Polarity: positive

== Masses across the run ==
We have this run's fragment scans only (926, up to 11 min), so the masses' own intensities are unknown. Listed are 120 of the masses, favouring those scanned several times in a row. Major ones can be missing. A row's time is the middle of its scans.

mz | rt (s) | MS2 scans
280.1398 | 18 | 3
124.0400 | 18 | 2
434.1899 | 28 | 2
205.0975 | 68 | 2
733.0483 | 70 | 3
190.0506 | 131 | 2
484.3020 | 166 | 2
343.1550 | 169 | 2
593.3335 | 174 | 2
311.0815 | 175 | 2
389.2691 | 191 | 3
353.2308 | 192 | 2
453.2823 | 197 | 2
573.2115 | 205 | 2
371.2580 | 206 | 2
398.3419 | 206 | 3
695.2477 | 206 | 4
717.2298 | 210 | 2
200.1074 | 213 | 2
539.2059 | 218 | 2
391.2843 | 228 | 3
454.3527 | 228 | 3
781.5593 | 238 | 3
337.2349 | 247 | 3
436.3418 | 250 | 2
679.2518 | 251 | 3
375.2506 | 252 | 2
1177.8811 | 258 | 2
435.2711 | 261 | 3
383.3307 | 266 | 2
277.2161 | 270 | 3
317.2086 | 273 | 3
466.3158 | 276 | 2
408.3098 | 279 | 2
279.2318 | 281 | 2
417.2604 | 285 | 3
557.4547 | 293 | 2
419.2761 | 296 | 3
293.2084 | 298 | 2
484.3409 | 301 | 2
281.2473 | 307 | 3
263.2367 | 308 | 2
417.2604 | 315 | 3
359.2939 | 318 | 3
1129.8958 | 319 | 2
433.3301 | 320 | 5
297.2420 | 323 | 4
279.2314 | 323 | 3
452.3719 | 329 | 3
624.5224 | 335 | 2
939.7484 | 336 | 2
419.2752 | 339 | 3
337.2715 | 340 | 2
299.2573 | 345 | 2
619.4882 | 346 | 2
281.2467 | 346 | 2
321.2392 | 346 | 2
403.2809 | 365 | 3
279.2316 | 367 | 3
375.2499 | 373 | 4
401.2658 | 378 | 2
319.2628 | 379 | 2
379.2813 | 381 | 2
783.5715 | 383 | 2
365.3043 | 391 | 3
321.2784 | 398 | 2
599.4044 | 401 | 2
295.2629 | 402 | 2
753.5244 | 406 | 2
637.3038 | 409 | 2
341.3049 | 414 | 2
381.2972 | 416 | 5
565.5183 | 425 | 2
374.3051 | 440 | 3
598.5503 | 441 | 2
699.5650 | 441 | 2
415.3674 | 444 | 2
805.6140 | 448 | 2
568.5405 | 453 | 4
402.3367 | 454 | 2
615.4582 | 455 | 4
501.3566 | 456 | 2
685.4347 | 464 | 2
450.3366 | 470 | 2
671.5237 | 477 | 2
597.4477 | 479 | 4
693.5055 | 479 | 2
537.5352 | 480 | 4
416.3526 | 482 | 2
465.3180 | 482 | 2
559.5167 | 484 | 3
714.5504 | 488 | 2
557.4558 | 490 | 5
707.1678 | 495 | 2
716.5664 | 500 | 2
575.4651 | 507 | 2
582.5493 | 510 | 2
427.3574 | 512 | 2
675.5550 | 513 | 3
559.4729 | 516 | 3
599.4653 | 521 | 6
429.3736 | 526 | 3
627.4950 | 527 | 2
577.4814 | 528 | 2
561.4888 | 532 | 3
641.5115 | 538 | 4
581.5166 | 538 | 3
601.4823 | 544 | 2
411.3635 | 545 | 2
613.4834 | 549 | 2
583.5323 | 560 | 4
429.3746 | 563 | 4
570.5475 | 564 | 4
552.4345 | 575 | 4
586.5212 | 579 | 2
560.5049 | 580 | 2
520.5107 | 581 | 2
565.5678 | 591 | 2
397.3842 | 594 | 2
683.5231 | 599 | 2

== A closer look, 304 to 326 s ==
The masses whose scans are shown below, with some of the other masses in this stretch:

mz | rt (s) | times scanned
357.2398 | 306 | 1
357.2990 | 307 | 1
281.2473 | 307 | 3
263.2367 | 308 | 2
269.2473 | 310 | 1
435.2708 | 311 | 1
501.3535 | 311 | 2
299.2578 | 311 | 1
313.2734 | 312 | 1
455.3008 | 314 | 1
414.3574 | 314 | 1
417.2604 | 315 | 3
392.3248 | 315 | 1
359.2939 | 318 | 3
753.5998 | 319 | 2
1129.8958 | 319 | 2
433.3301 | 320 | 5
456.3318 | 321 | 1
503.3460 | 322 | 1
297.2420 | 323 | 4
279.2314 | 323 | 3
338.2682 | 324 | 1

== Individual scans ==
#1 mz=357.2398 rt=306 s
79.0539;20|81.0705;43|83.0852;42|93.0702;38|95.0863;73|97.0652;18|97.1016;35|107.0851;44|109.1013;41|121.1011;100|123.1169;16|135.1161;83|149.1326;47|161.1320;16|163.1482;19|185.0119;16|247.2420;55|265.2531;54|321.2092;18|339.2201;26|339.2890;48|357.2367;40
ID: Low-mass fragments fit 149.1326 C11H17+, 123.1169 C9H15+, 109.1013 C8H13+, 97.1016 C7H13+, 95.0863 C7H11+, 93.0702 C7H9+, 83.0852 C6H11+, 81.0705 C6H9+. Formula candidates: C23H33O3+ 0.32.

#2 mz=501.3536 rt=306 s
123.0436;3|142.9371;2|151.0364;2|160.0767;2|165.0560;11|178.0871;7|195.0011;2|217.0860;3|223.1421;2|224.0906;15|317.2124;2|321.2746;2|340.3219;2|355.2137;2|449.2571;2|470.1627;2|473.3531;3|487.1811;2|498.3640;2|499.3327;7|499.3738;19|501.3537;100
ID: Best ion formula, uncertain: C29H50NaO5+. This spectrum alone may not be enough to confirm it.

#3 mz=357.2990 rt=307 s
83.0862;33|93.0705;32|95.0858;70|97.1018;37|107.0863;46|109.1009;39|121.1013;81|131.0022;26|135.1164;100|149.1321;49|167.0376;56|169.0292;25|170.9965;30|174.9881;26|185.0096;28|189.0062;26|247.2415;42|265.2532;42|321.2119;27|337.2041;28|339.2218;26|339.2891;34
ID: Likely the lipid MG 18:1 (C21H40O4, [M+H]+).
Assigned peaks:
  339.2891 = C21H39O3+
  265.2532 = C18H33O+
  247.2415 = C18H31+
  149.1321 = C11H17+
  109.1009 = C8H13+
  107.0863 = C8H11+
  97.1018 = C7H13+
  95.0858 = C7H11+
  93.0705 = C7H9+
  83.0862 = C6H11+

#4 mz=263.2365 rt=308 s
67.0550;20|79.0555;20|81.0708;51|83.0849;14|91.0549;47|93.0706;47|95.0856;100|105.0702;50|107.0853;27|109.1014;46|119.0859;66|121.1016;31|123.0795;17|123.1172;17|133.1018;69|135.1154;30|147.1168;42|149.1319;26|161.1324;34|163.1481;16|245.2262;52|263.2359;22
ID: The ion is C18H31O+.
Assigned peaks:
  263.2359 = C18H31O+ precursor
  245.2262 = C18H29+
  163.1481 = C12H19+
  161.1324 = C12H17+
  149.1319 = C11H17+
  147.1168 = C11H15+
  133.1018 = C10H13+
  123.1172 = C9H15+
  119.0859 = C9H11+
  109.1014 = C8H13+
  107.0853 = C8H11+
  105.0702 = C8H9+
  95.0856 = C7H11+
  93.0706 = C7H9+
  91.0549 = C7H7+
  83.0849 = C6H11+
  81.0708 = C6H9+
  79.0555 = C6H7+
  67.0550 = C5H7+

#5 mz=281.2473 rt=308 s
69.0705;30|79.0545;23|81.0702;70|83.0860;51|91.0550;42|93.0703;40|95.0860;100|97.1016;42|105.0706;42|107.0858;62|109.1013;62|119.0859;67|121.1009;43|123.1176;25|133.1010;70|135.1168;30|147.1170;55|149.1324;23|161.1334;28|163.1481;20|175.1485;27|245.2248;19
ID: Tentatively the lipid FA 18:1;O (C18H34O3, [M+H-H2O]+).
Assigned peaks:
  163.1481 = C12H19+
  149.1324 = C11H17+
  147.1170 = C11H15+
  133.1010 = C10H13+
  123.1176 = C9H15+
  119.0859 = C9H11+
  109.1013 = C8H13+
  107.0858 = C8H11+
  105.0706 = C8H9+
  97.1016 = C7H13+
  95.0860 = C7H11+
  93.0703 = C7H9+
  91.0550 = C7H7+
  83.0860 = C6H11+
  81.0702 = C6H9+
  79.0545 = C6H7+
  69.0705 = C5H9+

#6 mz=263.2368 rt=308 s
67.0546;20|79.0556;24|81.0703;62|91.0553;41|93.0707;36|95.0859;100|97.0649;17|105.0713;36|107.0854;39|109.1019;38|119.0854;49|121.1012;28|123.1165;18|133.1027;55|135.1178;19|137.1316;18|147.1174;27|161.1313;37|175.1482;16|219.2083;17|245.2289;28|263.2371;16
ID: Appears at about the same time as scan 5, and the two masses fit one molecule, C18H34O3, as [M+H-H2O]+ there and [M+H-2H2O]+ here. That would make the ion C18H31O+.
Assigned peaks:
  263.2371 = C18H31O+ precursor
  245.2289 = C18H29+
  175.1482 = C13H19+
  147.1174 = C11H15+
  137.1316 = C10H17+
  133.1027 = C10H13+
  123.1165 = C9H15+
  119.0854 = C9H11+
  109.1019 = C8H13+
  107.0854 = C8H11+
  105.0713 = C8H9+
  97.0649 = C6H9O+
  95.0859 = C7H11+
  93.0707 = C7H9+
  91.0553 = C7H7+
  81.0703 = C6H9+
  79.0556 = C6H7+
  67.0546 = C5H7+

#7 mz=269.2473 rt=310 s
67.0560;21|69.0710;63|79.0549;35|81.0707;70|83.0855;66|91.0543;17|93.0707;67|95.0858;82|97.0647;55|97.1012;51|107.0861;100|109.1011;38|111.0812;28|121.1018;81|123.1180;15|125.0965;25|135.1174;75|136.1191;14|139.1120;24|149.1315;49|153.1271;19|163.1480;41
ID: The ion is C17H33O2+.
Assigned peaks:
  153.1271 = C10H17O+
  139.1120 = C9H15O+
  125.0965 = C8H13O+
  123.1180 = C9H15+
  111.0812 = C7H11O+
  109.1011 = C8H13+
  107.0861 = C8H11+
  97.1012 = C7H13+
  97.0647 = C6H9O+
  95.0858 = C7H11+
  93.0707 = C7H9+
  91.0543 = C7H7+
  83.0855 = C6H11+
  81.0707 = C6H9+
  79.0549 = C6H7+
  69.0710 = C5H9+

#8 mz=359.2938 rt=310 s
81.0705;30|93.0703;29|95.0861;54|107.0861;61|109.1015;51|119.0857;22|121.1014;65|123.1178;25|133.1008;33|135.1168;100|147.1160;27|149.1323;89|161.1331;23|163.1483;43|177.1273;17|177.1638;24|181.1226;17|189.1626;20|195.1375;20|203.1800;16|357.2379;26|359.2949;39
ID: Neutral formula C24H40O3 ([M+H-H2O]+); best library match Lithocholic acid, SMILES CC(CCC(=O)O)C1CCC2C3CCC4CC(O)CCC4(C)C3CCC12C.
Assigned peaks:
  359.2949 = C24H39O2+ precursor
  203.1800 = C15H23+
  195.1375 = C12H19O2+
  181.1226 = C11H17O2+
  177.1638 = C13H21+
  177.1273 = C12H17O+
  163.1483 = C12H19+
  161.1331 = C12H17+
  149.1323 = C11H17+
  147.1160 = C11H15+
  133.1008 = C10H13+
  123.1178 = C9H15+
  119.0857 = C9H11+
  109.1015 = C8H13+
  107.0861 = C8H11+
  95.0861 = C7H11+

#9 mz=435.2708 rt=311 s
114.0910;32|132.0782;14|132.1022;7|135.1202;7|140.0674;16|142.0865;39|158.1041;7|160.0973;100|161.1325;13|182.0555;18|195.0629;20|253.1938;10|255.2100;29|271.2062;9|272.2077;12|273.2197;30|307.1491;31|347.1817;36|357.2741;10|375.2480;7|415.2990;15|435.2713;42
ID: Best ion formula, uncertain: C23H40NaO6+. A better scan would help confirm this.

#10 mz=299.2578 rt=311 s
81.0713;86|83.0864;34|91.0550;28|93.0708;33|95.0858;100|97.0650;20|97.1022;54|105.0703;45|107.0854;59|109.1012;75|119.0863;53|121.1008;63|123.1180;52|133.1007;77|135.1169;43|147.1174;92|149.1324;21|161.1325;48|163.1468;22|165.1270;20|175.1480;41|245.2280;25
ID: Appears at about the same time as scan 5, and together they fit one molecule, C18H34O3, as [M+H-H2O]+ there and [M+H]+ here. Tentatively the lipid FA 18:1;O (C18H34O3, [M+H]+).
Assigned peaks:
  245.2280 = C18H29+
  161.1325 = C12H17+
  149.1324 = C11H17+
  147.1174 = C11H15+
  133.1007 = C10H13+
  123.1180 = C9H15+
  119.0863 = C9H11+
  109.1012 = C8H13+
  107.0854 = C8H11+
  105.0703 = C8H9+
  97.1022 = C7H13+
  97.0650 = C6H9O+
  95.0858 = C7H11+
  93.0708 = C7H9+
  91.0550 = C7H7+
  83.0864 = C6H11+
  81.0713 = C6H9+

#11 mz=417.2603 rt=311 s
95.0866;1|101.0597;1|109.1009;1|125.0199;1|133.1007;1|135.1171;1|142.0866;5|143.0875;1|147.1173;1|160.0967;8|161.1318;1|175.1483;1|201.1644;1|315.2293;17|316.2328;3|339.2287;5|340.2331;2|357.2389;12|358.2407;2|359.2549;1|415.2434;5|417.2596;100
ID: Ion C23H38NaO5+, likely [M+Na]+ of C23H38O5; structure open.
Assigned peaks:
  417.2596 = C23H38NaO5+ precursor
  359.2549 = C21H36NaO3+
  357.2389 = C21H34NaO3+
  339.2287 = C21H32NaO2+
  315.2293 = C19H32NaO2+
  201.1644 = C15H21+
  175.1483 = C13H19+
  147.1173 = C11H15+
  133.1007 = C10H13+
  109.1009 = C8H13+
  101.0597 = C5H9O2+
  95.0866 = C7H11+

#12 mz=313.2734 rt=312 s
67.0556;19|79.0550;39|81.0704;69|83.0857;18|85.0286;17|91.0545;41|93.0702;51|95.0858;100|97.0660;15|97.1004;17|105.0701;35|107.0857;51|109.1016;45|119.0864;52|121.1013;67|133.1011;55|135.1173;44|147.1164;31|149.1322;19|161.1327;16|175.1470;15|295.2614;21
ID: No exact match. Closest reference: 11-deoxy Prostaglandin F1-beta, CCCCCC(O)C=CC1CCC(O)C1CCCCCCC(=O)O ([M+H]+ 341.2686), shifted by -27.9949 (-CO). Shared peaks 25, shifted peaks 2. Ion C19H37O3+, neutral C19H36O3. The link is tentative.
Assigned peaks:
  161.1327 = C12H17+
  149.1322 = C11H17+
  147.1164 = C11H15+
  133.1011 = C10H13+
  119.0864 = C9H11+
  109.1016 = C8H13+
  107.0857 = C8H11+
  105.0701 = C8H9+
  97.1004 = C7H13+
  95.0858 = C7H11+
  93.0702 = C7H9+
  91.0545 = C7H7+
  83.0857 = C6H11+
  81.0704 = C6H9+
  79.0550 = C6H7+
  67.0556 = C5H7+

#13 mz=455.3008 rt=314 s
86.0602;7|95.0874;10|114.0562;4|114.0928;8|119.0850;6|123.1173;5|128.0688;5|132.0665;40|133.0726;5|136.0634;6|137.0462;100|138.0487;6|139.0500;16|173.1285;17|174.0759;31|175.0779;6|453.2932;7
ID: Low-mass fragments fit 132.0665 C5H10NO3+, 114.0928 C6H12NO+, 86.0602 C4H8NO+.

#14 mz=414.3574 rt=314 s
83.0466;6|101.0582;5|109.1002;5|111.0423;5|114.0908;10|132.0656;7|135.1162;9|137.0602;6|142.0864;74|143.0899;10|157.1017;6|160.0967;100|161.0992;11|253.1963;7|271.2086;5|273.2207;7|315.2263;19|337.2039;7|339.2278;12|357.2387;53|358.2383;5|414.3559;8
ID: Best ion formula, uncertain: C24H48NO4+.
Assigned peaks:
  414.3559 = C24H48NO4+ precursor
  160.0967 = C7H14NO3+
  157.1017 = C12H13+
  142.0864 = C7H12NO2+
  137.0602 = C8H9O2+
  132.0656 = C5H10NO3+
  114.0908 = C6H12NO+
  109.1002 = C8H13+

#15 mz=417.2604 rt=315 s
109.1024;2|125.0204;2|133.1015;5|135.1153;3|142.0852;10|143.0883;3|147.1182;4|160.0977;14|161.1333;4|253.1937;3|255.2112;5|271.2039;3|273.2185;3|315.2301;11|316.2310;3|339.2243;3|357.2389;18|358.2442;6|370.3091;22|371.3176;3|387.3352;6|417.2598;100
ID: Best ion formula, uncertain: C23H38NaO5+.

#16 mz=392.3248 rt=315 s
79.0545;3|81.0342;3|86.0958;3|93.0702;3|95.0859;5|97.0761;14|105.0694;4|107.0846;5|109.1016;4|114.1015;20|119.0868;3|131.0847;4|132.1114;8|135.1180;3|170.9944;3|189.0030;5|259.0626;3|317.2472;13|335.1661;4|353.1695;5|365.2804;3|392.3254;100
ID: Low-mass fragments fit 119.0868 C9H11+, 109.1016 C8H13+, 97.0761 C5H9N2+, 95.0859 C7H11+, 93.0702 C7H9+, 86.0958 C5H12N+, 79.0545 C6H7+.

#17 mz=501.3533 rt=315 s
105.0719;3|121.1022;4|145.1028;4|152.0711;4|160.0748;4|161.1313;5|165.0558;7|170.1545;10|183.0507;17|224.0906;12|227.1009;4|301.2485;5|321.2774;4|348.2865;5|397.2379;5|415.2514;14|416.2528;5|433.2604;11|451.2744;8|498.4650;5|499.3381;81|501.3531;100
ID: Low-mass fragments fit 145.1028 C11H13+. Formula candidates: C26H49N2O7+ 0.10.

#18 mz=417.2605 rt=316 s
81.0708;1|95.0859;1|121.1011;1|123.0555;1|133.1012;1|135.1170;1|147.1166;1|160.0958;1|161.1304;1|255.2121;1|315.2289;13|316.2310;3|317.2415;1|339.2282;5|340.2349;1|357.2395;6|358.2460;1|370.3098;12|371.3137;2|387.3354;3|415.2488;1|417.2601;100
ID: Best ion formula, uncertain: C23H38NaO5+.
Assigned peaks:
  417.2601 = C23H38NaO5+ precursor
  357.2395 = C21H34NaO3+
  339.2282 = C21H32NaO2+
  315.2289 = C19H32NaO2+
  255.2121 = C19H27+
  147.1166 = C11H15+
  133.1012 = C10H13+
  95.0859 = C7H11+
  81.0708 = C6H9+

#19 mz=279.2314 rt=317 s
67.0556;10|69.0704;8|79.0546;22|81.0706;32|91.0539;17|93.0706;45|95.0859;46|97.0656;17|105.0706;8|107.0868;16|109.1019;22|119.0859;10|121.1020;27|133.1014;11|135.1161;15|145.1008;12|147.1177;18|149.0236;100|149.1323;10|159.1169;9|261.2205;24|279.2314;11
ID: The ion is C18H31O2+. Class: Fatty Acyls.
Assigned peaks:
  279.2314 = C18H31O2+ precursor
  261.2205 = C18H29O+
  149.1323 = C11H17+
  147.1177 = C11H15+
  145.1008 = C11H13+
  133.1014 = C10H13+
  119.0859 = C9H11+
  109.1019 = C8H13+
  107.0868 = C8H11+
  105.0706 = C8H9+
  97.0656 = C6H9O+
  95.0859 = C7H11+
  93.0706 = C7H9+
  91.0539 = C7H7+
  81.0706 = C6H9+
  79.0546 = C6H7+
  69.0704 = C5H9+
  67.0556 = C5H7+

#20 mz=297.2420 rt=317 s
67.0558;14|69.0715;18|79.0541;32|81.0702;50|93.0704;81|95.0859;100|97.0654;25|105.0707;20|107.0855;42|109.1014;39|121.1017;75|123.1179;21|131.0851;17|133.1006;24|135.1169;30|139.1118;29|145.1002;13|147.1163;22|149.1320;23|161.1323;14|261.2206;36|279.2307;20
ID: Tentatively the lipid FA 18:2;O (C18H32O3, [M+H]+).
Assigned peaks:
  279.2307 = C18H31O2+
  261.2206 = C18H29O+
  161.1323 = C12H17+
  149.1320 = C11H17+
  147.1163 = C11H15+
  139.1118 = C9H15O+
  133.1006 = C10H13+
  131.0851 = C10H11+
  123.1179 = C9H15+
  109.1014 = C8H13+
  107.0855 = C8H11+
  105.0707 = C8H9+
  97.0654 = C6H9O+
  95.0859 = C7H11+
  93.0704 = C7H9+
  81.0702 = C6H9+
  79.0541 = C6H7+
  67.0558 = C5H7+

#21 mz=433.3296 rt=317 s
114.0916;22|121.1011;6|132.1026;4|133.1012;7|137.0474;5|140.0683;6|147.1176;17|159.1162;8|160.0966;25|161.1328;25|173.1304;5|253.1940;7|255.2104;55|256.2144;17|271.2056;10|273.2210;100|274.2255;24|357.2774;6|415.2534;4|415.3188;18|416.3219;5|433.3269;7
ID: Ion C27H45O4+, likely [M+H]+ of C27H44O4; structure open.
Assigned peaks:
  415.3188 = C27H43O3+
  357.2774 = C24H37O2+
  273.2210 = C19H29O+
  271.2056 = C19H27O+
  255.2104 = C19H27+
  161.1328 = C12H17+
  159.1162 = C12H15+
  147.1176 = C11H15+
  133.1012 = C10H13+

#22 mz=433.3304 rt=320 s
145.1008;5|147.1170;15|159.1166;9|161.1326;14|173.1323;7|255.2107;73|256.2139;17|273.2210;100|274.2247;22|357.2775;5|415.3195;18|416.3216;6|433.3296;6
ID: [M+H]+ of C27H44O4; a weak lead is Barbourgenin, CC1C2C(CC3C4CCC5CC(O)CCC5(C)C4CCC32C)OC12CCC(CO)CO2 or something close to it.
Assigned peaks:
  433.3296 = C27H45O4+ precursor
  415.3195 = C27H43O3+
  357.2775 = C24H37O2+
  273.2210 = C19H29O+
  255.2107 = C19H27+
  173.1323 = C13H17+
  161.1326 = C12H17+
  159.1166 = C12H15+
  147.1170 = C11H15+
  145.1008 = C11H13+

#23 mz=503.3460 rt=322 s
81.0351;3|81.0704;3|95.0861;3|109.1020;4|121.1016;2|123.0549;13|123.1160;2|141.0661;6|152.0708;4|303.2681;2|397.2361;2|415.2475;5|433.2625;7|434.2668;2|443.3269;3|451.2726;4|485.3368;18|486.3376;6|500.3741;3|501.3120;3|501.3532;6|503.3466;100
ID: Mass differences fit H2O to 485.3368, C2H4O2 to 443.3269. Formula candidates: C29H47N2O5+ 0.81. Assuming C29H47N2O5+: peaks explained: 485.3368 C29H45N2O4+, 443.3269 C27H43N2O3+, 415.2475 C25H35O5+, 303.2681 C21H35O+, 152.0708 C8H10NO2+, 141.0661 C6H9N2O2+, 123.1160 C9H15+, 123.0549 C6H7N2O+, 109.1020 C8H13+, 95.0861 C7H11+, 81.0704 C6H9+, 81.0351 C5H5O+.

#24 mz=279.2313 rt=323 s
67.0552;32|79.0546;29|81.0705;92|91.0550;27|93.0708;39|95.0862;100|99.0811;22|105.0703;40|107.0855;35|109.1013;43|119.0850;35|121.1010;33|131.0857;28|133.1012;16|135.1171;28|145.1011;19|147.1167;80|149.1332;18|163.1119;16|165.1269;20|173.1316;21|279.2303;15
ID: Comes out with scan 20, and together they fit one molecule, C18H32O3, as [M+H]+ there and [M+H-H2O]+ here. That would make the ion C18H31O2+.
Assigned peaks:
  279.2303 = C18H31O2+ precursor
  165.1269 = C11H17O+
  163.1119 = C11H15O+
  149.1332 = C11H17+
  147.1167 = C11H15+
  145.1011 = C11H13+
  133.1012 = C10H13+
  131.0857 = C10H11+
  119.0850 = C9H11+
  109.1013 = C8H13+
  107.0855 = C8H11+
  105.0703 = C8H9+
  99.0811 = C6H11O+
  95.0862 = C7H11+
  93.0708 = C7H9+
  91.0550 = C7H7+
  81.0705 = C6H9+
  79.0546 = C6H7+
  67.0552 = C5H7+

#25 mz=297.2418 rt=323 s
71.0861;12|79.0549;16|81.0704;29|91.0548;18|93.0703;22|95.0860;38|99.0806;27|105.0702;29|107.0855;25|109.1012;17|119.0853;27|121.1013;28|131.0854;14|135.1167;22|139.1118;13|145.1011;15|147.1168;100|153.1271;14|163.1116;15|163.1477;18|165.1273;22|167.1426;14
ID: The ion is C18H33O3+.
Assigned peaks:
  167.1426 = C11H19O+
  165.1273 = C11H17O+
  163.1477 = C12H19+
  163.1116 = C11H15O+
  153.1271 = C10H17O+
  147.1168 = C11H15+
  145.1011 = C11H13+
  139.1118 = C9H15O+
  131.0854 = C10H11+
  119.0853 = C9H11+
  109.1012 = C8H13+
  107.0855 = C8H11+
  105.0702 = C8H9+
  99.0806 = C6H11O+
  95.0860 = C7H11+
  93.0703 = C7H9+
  91.0548 = C7H7+
  81.0704 = C6H9+
  79.0549 = C6H7+
  71.0861 = C5H11+

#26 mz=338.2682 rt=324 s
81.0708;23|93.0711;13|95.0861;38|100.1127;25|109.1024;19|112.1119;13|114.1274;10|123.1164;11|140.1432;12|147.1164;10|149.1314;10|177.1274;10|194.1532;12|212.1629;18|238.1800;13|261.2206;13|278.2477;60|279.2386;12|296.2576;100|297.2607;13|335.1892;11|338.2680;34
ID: The ion is C20H36NO3+.
Assigned peaks:
  338.2680 = C20H36NO3+ precursor
  296.2576 = C18H34NO2+
  278.2477 = C18H32NO+
  261.2206 = C18H29O+
  238.1800 = C14H24NO2+
  194.1532 = C12H20NO+
  177.1274 = C12H17O+
  147.1164 = C11H15+
  140.1432 = C9H18N+
  123.1164 = C9H15+
  114.1274 = C7H16N+
  112.1119 = C7H14N+
  109.1024 = C8H13+
  100.1127 = C6H14N+
  95.0861 = C7H11+
  93.0711 = C7H9+
  81.0708 = C6H9+

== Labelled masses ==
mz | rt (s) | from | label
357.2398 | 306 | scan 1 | not assigned
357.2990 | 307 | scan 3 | likely MG 18:1, C21H40O4 [M+H]+
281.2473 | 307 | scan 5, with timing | probably [M+H-H2O]+ of the molecule that gives 299.2578 (tentatively FA 18:1;O)
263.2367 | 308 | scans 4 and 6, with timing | probably [M+H-2H2O]+ of the molecule that gives 299.2578 (tentatively FA 18:1;O)
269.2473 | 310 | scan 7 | C17H33O2+
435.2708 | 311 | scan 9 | tentatively C23H40NaO6+
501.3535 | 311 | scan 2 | tentatively C29H50NaO5+
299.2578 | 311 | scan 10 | tentatively FA 18:1;O, C18H34O3 [M+H]+
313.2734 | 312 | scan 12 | probably C19H36O3 [M+H]+
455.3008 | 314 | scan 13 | not assigned
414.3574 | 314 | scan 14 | tentatively C24H48NO4+
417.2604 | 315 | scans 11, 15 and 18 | probably C23H38O5 [M+Na]+
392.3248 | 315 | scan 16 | not assigned
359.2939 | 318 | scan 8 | putatively Lithocholic acid, C24H40O3 [M+H-H2O]+
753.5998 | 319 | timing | probably [2M+H]+ of the molecule that gives 359.2939 (putatively Lithocholic acid)
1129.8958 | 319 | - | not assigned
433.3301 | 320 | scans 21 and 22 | tentatively Barbourgenin or an isomer, C27H44O4 [M+H]+
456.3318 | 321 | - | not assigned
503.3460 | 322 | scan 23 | not assigned
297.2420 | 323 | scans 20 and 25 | tentatively FA 18:2;O, C18H32O3 [M+H]+
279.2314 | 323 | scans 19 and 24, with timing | probably [M+H-H2O]+ of the molecule that gives 297.2420 (tentatively FA 18:2;O)
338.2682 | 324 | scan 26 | C20H36NO3+

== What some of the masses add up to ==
- At 311 s, 3 masses probably come from one molecule, tentatively FA 18:1;O (C18H34O3): 299.2578 [M+H]+, 281.2473 [M+H-H2O]+ and 263.2367 [M+H-2H2O]+.
- At 318 s, 2 masses probably come from one molecule, putatively Lithocholic acid (C24H40O3): 359.2939 [M+H-H2O]+ and 753.5998 [2M+H]+.
- At 323 s, 2 masses probably come from one molecule, tentatively FA 18:2;O (C18H32O3): 297.2420 [M+H]+ and 279.2314 [M+H-H2O]+.